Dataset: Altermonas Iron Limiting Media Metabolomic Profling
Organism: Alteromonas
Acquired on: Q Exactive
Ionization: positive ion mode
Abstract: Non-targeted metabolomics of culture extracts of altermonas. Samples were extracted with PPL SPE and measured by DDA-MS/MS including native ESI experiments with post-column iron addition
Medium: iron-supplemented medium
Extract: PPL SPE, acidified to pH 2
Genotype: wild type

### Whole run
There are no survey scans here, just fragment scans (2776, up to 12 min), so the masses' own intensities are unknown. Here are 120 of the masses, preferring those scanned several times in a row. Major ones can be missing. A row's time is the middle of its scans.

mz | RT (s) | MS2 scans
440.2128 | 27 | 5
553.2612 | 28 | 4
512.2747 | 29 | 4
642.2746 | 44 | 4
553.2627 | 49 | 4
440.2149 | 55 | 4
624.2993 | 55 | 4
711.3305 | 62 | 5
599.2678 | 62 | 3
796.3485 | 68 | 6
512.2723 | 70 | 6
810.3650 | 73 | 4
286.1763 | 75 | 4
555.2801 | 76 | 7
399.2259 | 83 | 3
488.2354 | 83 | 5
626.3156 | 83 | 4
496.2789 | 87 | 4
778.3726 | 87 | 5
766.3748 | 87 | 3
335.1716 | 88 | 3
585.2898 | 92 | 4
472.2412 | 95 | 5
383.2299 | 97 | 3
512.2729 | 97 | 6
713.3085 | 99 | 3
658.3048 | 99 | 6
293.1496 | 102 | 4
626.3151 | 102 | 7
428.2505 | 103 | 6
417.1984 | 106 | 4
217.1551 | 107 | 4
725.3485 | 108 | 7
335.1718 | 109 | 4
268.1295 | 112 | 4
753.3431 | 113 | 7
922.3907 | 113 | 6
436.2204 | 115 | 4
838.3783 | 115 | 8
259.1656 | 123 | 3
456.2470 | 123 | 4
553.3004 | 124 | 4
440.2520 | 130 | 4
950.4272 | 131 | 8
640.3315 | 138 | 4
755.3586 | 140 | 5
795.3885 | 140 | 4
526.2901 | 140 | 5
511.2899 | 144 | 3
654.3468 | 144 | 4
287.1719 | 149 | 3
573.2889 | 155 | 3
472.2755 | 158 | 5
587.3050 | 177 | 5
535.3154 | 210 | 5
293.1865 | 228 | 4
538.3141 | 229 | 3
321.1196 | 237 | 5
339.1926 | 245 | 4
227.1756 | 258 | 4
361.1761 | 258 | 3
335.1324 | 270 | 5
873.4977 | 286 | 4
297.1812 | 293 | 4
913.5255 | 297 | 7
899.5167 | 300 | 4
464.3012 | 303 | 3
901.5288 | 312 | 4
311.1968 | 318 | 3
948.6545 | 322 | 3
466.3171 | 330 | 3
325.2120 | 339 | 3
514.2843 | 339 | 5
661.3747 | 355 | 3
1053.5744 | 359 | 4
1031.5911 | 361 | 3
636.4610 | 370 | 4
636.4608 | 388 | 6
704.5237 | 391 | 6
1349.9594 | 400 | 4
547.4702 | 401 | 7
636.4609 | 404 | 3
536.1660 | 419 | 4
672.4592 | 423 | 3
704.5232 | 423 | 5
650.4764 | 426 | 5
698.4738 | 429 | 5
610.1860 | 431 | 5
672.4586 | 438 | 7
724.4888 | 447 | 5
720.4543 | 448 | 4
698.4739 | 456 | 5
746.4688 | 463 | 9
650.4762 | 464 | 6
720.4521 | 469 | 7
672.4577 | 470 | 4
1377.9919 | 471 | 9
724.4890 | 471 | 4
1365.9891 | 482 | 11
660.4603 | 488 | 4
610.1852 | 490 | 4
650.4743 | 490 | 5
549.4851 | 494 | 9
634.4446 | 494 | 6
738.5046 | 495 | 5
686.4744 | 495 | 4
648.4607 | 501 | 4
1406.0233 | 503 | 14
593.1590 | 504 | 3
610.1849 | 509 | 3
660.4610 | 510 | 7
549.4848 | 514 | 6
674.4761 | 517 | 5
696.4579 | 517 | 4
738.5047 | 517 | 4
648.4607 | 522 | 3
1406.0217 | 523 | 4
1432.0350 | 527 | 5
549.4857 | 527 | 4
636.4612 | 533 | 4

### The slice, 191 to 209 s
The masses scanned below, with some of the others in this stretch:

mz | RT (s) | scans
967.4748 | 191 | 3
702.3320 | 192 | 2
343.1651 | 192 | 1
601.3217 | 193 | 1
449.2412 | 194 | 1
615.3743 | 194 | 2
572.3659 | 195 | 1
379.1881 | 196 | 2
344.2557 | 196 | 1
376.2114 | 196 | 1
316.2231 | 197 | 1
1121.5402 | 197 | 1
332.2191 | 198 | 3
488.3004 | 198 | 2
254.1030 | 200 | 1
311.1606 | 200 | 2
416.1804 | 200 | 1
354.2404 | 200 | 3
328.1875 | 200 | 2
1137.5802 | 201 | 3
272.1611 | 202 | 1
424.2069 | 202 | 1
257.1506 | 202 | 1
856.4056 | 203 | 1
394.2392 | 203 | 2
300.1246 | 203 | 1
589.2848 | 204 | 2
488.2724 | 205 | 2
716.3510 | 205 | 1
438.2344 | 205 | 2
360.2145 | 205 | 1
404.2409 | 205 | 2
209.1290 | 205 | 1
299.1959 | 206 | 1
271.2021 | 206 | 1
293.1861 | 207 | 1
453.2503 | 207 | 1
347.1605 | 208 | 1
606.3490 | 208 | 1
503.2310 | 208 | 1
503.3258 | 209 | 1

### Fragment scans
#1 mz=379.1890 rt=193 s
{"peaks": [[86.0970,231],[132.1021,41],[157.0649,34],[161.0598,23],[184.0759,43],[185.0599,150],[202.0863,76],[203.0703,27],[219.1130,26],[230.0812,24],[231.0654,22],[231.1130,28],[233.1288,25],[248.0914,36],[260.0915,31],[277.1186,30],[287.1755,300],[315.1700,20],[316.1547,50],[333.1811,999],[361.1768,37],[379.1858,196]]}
C19H27N2O6+; most likely C19H26N2O6 as [M+H]+. No structure assigned. Confidence 0.77.
Fragment ions: 379.1858 C19H27N2O6+ (precursor); 333.1811 C18H25N2O4+ (CH2O2 lost); 316.1547 C18H22NO4+ (CH5NO2 lost); 287.1755 C17H23N2O2+ (C2H4O4 lost); 202.0863 C12H12NO2+; 185.0599 C12H9O2+; 184.0759 C12H10NO+; 132.1021 C6H14NO2+; 86.0970 C5H12N+

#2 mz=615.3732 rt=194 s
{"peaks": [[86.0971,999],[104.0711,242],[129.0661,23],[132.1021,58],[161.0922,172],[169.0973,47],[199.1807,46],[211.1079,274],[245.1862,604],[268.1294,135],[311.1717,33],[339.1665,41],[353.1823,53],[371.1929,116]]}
Low-mass fragments fit 161.0922 C6H13N2O3+, 132.1021 C6H14NO2+, 104.0711 C4H10NO2+, 86.0971 C5H12N+. Possible markers: 86.0971 (leucine or isoleucine immonium). Formula: undetermined. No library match.

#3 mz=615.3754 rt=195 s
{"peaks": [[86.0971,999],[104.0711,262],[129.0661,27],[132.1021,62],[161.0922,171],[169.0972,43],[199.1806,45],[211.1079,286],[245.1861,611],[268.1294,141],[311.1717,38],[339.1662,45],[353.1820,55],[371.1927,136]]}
Low-mass fragments fit 161.0922 C6H13N2O3+, 132.1021 C6H14NO2+, 104.0711 C4H10NO2+, 86.0971 C5H12N+. Possible markers: 86.0971 (leucine or isoleucine immonium). Tentative formulas, best first: C33H51N4O7+, score 0.12. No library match.

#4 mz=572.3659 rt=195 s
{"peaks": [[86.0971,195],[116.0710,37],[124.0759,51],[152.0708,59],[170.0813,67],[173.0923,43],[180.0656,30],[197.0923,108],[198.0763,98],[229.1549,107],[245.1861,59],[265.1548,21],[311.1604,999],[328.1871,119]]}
Low-mass fragments fit 170.0813 C8H12NO3+, 152.0708 C8H10NO2+, 124.0759 C7H10NO+, 86.0971 C5H12N+. Possible markers: 86.0971 (leucine or isoleucine immonium). Formula: undetermined. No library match.

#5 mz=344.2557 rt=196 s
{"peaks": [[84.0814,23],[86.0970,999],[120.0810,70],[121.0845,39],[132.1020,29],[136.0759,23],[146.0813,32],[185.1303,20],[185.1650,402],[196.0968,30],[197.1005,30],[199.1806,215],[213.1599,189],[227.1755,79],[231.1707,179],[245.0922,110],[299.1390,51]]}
[M+H]+ of C17H33N3O4; a weak lead is Val-Leu-Ile, CCC(C)C(NC(=O)C(CC(C)C)NC(=O)C(N)C(C)C)C(=O)O or something close to it. Confidence 0.51. Class: Polypeptides.
Fragment ions: 231.1707 C11H23N2O3+; 227.1755 C12H23N2O2+; 213.1599 C11H21N2O2+; 199.1806 C11H23N2O+; 185.1650 C10H21N2O+; 120.0810 C8H10N+; 86.0970 C5H12N+

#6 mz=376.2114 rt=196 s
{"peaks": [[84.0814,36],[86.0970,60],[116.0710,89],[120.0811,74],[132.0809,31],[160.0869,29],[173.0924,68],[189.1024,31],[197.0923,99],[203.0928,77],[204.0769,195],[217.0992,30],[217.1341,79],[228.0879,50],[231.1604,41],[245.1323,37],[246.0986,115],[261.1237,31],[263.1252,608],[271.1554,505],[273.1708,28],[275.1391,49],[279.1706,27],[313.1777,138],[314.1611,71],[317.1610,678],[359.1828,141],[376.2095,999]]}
Low-mass fragments fit 173.0924 C7H13N2O3+, 120.0811 C8H10N+, 116.0710 C5H10NO2+, 86.0970 C5H12N+, 84.0814 C5H10N+. Formula: undetermined. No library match.

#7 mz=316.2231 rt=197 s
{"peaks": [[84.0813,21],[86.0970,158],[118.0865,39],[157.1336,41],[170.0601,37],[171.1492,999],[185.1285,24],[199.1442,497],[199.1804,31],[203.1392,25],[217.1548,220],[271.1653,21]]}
[M+H]+ of C15H29N3O4; a weak lead is CC(C)C(N)C(=O)NC(C(=O)NC(C(=O)O)C(C)C)C(C)C or something close to it. Confidence 0.51.
Fragment ions: 217.1548 C10H21N2O3+ (C5H9NO lost); 199.1442 C10H19N2O2+; 171.1492 C9H19N2O+; 157.1336 C8H17N2O+; 86.0970 C5H12N+
Ranked candidates for C15H29N3O4 [M+H]+: CC(C)C(N)C(=O)NC(C(=O)NC(C(=O)O)C(C)C)C(C)C: 0.44; none of these: 0.56

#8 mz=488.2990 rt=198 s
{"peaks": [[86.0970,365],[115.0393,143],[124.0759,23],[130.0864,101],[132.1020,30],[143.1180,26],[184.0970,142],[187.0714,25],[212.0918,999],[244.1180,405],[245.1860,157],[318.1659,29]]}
Low-mass fragments fit 130.0864 C6H12NO2+, 115.0393 C5H7O3+, 86.0970 C5H12N+. Possible markers: 86.0970 (leucine or isoleucine immonium). Formula: undetermined. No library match.

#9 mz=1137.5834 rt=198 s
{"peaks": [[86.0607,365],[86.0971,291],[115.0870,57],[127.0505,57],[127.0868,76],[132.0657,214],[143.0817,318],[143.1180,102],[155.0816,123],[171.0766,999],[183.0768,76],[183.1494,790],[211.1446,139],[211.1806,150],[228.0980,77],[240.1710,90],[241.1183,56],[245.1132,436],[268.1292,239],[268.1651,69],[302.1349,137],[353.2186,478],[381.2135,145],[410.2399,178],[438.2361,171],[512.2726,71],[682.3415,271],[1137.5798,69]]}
Low-mass fragments fit 171.0766 C7H11N2O3+, 155.0816 C7H11N2O2+, 143.1180 C7H15N2O+, 143.0817 C6H11N2O2+, 132.0657 C5H10NO3+, 127.0868 C6H11N2O+, 127.0505 C5H7N2O2+, 115.0870 C5H11N2O+, 86.0971 C5H12N+, 86.0607 C4H8NO+. Possible markers: 86.0971 (leucine or isoleucine immonium). Formula: undetermined. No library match.

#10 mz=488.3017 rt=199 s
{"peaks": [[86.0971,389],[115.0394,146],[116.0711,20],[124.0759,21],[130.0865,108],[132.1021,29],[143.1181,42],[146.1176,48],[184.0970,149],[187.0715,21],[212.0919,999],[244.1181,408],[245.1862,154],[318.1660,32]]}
Low-mass fragments fit 130.0865 C6H12NO2+, 115.0394 C5H7O3+, 86.0971 C5H12N+. Possible markers: 86.0971 (leucine or isoleucine immonium). Formula: undetermined. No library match.

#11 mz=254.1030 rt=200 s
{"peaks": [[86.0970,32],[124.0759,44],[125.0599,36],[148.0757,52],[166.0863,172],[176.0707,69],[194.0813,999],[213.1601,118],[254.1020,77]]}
Tentative composition C12H16NO5+. Confidence 0.81.
Fragment ions: 254.1020 C12H16NO5+ (precursor); 194.0813 C10H12NO3+ (C2H4O2 lost); 176.0707 C10H10NO2+ (C2H6O3 lost); 166.0863 C9H12NO2+ (C3H4O3 lost); 148.0757 C9H10NO+; 124.0759 C7H10NO+

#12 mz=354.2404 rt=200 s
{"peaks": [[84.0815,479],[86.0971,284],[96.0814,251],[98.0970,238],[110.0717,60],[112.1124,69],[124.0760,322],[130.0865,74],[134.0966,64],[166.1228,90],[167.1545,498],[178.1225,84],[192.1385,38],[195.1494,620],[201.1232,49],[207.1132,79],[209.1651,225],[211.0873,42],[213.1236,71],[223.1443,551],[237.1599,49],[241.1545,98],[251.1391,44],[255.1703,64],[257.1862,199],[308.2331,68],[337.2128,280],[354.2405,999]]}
Tentative composition C18H32N3O4+. Confidence 0.78.
Fragment ions: 354.2405 C18H32N3O4+ (precursor); 337.2128 C18H29N2O4+ (NH3 lost); 308.2331 C17H30N3O2+ (CH2O2 lost); 257.1862 C13H25N2O3+ (C5H7NO lost); 255.1703 C13H23N2O3+ (C5H9NO lost); 251.1391 C13H19N2O3+; 241.1545 C12H21N2O3+; 237.1599 C13H21N2O2+; 223.1443 C12H19N2O2+; 213.1236 C10H17N2O3+; 209.1651 C12H21N2O+; 207.1132 C11H15N2O2+; 201.1232 C9H17N2O3+; 195.1494 C11H19N2O+; 192.1385 C12H18NO+; 178.1225 C11H16NO+; 167.1545 C10H19N2+; 166.1228 C10H16NO+; 134.0966 C9H12N+; 130.0865 C6H12NO2+; 124.0760 C7H10NO+; 112.1124 C7H14N+; 110.0717 C5H8N3+; 98.0970 C6H12N+; 96.0814 C6H10N+; 86.0971 C5H12N+; 84.0815 C5H10N+

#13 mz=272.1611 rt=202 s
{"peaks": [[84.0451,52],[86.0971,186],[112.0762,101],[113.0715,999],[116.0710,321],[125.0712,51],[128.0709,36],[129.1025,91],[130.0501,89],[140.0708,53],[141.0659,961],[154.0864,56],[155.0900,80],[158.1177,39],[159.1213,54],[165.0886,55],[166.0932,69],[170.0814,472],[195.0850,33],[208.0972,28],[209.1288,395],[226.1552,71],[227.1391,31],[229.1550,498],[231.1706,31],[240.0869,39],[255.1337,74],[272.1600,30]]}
C12H22N3O4+; most likely C12H21N3O4 as [M+H]+. No structure assigned. Confidence 1.00. Class: Carboxylic acids and derivatives.
Fragment ions: 272.1600 C12H22N3O4+ (precursor); 255.1337 C12H19N2O4+ (NH3 lost); 229.1550 C11H21N2O3+ (HNCO lost); 226.1552 C11H20N3O2+ (CH2O2 lost); 209.1288 C11H17N2O2+ (CH5NO2 lost); 170.0814 C8H12NO3+; 154.0864 C8H12NO2+; 141.0659 C6H9N2O2+; 140.0708 C7H10NO2+; 130.0501 C5H8NO3+; 129.1025 C6H13N2O+; 125.0712 C6H9N2O+; 116.0710 C5H10NO2+; 113.0715 C5H9N2O+; 112.0762 C6H10NO+; 86.0971 C5H12N+; 84.0451 C4H6NO+

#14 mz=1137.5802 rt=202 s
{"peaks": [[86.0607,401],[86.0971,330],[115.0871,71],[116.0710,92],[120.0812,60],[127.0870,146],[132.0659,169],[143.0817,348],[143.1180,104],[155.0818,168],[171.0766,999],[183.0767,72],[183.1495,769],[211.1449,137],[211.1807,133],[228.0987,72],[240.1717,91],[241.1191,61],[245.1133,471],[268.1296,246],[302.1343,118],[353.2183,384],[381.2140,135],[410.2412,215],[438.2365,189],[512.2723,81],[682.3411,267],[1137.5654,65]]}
Low-mass fragments fit 171.0766 C7H11N2O3+, 155.0818 C7H11N2O2+, 143.1180 C7H15N2O+, 143.0817 C6H11N2O2+, 132.0659 C5H10NO3+, 127.0870 C6H11N2O+, 120.0812 C8H10N+, 116.0710 C5H10NO2+, 115.0871 C5H11N2O+, 86.0971 C5H12N+, 86.0607 C4H8NO+. Possible markers: 86.0971 (leucine or isoleucine immonium). Formula: undetermined. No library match.

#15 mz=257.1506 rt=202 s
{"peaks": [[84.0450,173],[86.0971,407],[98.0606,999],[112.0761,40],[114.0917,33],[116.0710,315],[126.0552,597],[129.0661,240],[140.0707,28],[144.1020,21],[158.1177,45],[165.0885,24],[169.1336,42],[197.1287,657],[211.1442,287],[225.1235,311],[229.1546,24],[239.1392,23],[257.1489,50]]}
Precursor loses CH4O to 225.1235, CH2O2 to 211.1442, C2H4O2 to 197.1287. Tentative formulas, best first: C12H21N2O4+, score 0.83. The first would be C12H20N2O4 as [M+H]+. Assuming C12H21N2O4+: assigned ions: 225.1235 C11H17N2O3+, 211.1442 C11H19N2O2+, 197.1287 C10H17N2O2+, 169.1336 C9H17N2O+, 158.1177 C8H16NO2+, 129.0661 C5H9N2O2+, 126.0552 C6H8NO2+, 116.0710 C5H10NO2+, 98.0606 C5H8NO+, 86.0971 C5H12N+, 84.0450 C4H6NO+. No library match.

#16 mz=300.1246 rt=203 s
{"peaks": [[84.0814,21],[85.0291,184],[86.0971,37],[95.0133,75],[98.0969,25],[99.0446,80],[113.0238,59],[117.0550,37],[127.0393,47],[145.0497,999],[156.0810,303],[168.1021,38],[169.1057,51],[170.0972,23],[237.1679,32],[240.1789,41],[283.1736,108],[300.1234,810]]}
Low-mass fragments fit 156.0810 C11H10N+, 113.0238 C5H5O3+, 99.0446 C5H7O2+, 95.0133 C5H3O2+, 85.0291 C4H5O2+. Tentative formulas, best first: C17H18NO4+, score 0.37. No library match.

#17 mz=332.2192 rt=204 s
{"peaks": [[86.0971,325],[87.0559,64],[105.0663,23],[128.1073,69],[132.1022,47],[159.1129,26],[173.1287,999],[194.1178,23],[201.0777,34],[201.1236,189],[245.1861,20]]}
C15H30N3O5+; most likely C15H29N3O5 as [M+H]+. No structure assigned. Confidence 0.99. Class: Carboxylic acids and derivatives.
Fragment ions: 201.1236 C9H17N2O3+; 173.1287 C8H17N2O2+; 132.1022 C6H14NO2+; 128.1073 C7H14NO+; 87.0559 C3H7N2O+; 86.0971 C5H12N+
Ranked candidates for C15H29N3O5 [M+H]+: Ser-Ile-Ile, CCC(C)C(NC(=O)C(NC(=O)C(N)CO)C(C)CC)C(=O)O: 0.16; Ser-Ile-Leu, CCC(C)C(NC(=O)C(N)CO)C(=O)NC(CC(C)C)C(=O)O: 0.10; Ser-Leu-Leu, CC(C)CC(NC(=O)C(CC(C)C)NC(=O)C(N)CO)C(=O)O: 0.04; Ser-Leu-Ile, CCC(C)C(NC(=O)C(CC(C)C)NC(=O)C(N)CO)C(=O)O: 0.04; none of these: 0.66

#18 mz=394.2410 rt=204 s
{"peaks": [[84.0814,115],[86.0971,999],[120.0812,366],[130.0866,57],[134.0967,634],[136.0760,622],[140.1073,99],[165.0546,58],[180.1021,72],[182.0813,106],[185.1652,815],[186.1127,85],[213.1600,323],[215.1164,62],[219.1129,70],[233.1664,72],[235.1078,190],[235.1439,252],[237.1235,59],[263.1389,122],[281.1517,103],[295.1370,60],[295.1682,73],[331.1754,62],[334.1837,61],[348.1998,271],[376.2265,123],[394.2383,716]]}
Precursor loses C2H6O to 348.1998. Low-mass fragments fit 140.1073 C8H14NO+, 136.0760 C8H10NO+, 134.0967 C9H12N+, 130.0866 C6H12NO2+, 120.0812 C8H10N+, 86.0971 C5H12N+, 84.0814 C5H10N+. Possible markers: 136.0760 (tyrosine immonium), 120.0812 (phenylalanine immonium), 86.0971 (leucine or isoleucine immonium). Formula: undetermined. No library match.

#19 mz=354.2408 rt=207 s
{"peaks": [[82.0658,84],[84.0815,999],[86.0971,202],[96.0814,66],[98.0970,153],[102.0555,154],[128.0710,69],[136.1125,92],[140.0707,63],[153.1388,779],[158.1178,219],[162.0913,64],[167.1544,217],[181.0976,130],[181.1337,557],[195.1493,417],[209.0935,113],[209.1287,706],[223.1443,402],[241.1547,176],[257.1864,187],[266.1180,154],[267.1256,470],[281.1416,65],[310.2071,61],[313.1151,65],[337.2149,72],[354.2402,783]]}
Tentative composition C18H32N3O4+. Confidence 0.72.
Fragment ions: 354.2402 C18H32N3O4+ (precursor); 257.1864 C13H25N2O3+ (C5H7NO lost); 241.1547 C12H21N2O3+; 223.1443 C12H19N2O2+; 209.1287 C11H17N2O2+; 195.1493 C11H19N2O+; 181.1337 C10H17N2O+; 181.0976 C9H13N2O2+; 167.1544 C10H19N2+; 162.0913 C10H12NO+; 158.1178 C8H16NO2+; 153.1388 C9H17N2+; 140.0707 C7H10NO2+; 136.1125 C9H14N+; 128.0710 C6H10NO2+; 102.0555 C4H8NO2+; 98.0970 C6H12N+; 96.0814 C6H10N+; 86.0971 C5H12N+; 84.0815 C5H10N+; 82.0658 C5H8N+

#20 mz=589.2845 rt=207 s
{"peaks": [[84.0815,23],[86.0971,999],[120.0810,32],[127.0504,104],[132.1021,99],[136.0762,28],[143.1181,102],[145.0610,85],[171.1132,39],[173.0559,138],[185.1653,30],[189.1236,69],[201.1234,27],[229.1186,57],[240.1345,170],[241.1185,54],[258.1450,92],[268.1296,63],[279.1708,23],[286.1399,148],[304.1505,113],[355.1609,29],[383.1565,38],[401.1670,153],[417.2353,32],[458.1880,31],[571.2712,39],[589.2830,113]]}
C24H41N6O11+; most likely C24H40N6O11 as [M+H]+. No structure assigned. Confidence 0.95.
Fragment ions: 589.2830 C24H41N6O11+ (precursor); 401.1670 C16H25N4O8+; 304.1505 C12H22N3O6+; 286.1399 C12H20N3O5+; 268.1296 C12H18N3O4+; 258.1450 C11H20N3O4+; 241.1185 C11H17N2O4+; 240.1345 C11H18N3O3+; 229.1186 C10H17N2O4+; 189.1236 C8H17N2O3+; 173.0559 C6H9N2O4+; 145.0610 C5H9N2O3+; 143.1181 C7H15N2O+; 132.1021 C6H14NO2+; 127.0504 C5H7N2O2+; 86.0971 C5H12N+

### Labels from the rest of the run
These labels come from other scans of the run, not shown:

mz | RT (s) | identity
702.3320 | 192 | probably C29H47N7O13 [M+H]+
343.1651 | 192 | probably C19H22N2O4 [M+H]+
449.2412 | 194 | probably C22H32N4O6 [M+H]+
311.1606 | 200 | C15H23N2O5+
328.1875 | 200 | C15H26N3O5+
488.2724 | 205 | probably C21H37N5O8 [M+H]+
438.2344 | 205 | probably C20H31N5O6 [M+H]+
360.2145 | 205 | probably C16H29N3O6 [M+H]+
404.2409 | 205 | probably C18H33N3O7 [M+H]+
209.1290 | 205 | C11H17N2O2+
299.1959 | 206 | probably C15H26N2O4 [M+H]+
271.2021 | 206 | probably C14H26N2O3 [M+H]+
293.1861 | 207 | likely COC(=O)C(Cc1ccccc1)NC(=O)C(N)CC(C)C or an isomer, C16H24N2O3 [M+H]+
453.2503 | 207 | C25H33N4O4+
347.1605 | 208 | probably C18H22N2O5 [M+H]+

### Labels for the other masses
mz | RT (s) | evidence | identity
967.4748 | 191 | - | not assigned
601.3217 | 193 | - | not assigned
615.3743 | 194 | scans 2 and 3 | not assigned
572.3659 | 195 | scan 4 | not assigned
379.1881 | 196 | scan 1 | probably C19H26N2O6 [M+H]+
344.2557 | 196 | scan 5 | tentatively Val-Leu-Ile or an isomer, C17H33N3O4 [M+H]+
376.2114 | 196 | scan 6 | not assigned
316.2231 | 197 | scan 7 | tentatively CC(C)C(N)C(=O)NC(C(=O)NC(C(=O)O)C(C)C)C(C)C or an isomer, C15H29N3O4 [M+H]+
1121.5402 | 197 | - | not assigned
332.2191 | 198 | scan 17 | probably C15H29N3O5 [M+H]+
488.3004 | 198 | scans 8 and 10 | not assigned
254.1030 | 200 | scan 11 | tentatively C12H16NO5+
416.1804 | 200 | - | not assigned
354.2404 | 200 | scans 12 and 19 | tentatively C18H32N3O4+
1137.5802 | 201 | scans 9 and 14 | not assigned
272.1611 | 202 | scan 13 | probably C12H21N3O4 [M+H]+
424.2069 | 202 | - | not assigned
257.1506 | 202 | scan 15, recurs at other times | not assigned (perhaps background, or a peak's tail)
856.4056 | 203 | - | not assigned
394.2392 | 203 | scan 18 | not assigned
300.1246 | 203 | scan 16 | not assigned
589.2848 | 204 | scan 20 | probably C24H40N6O11 [M+H]+
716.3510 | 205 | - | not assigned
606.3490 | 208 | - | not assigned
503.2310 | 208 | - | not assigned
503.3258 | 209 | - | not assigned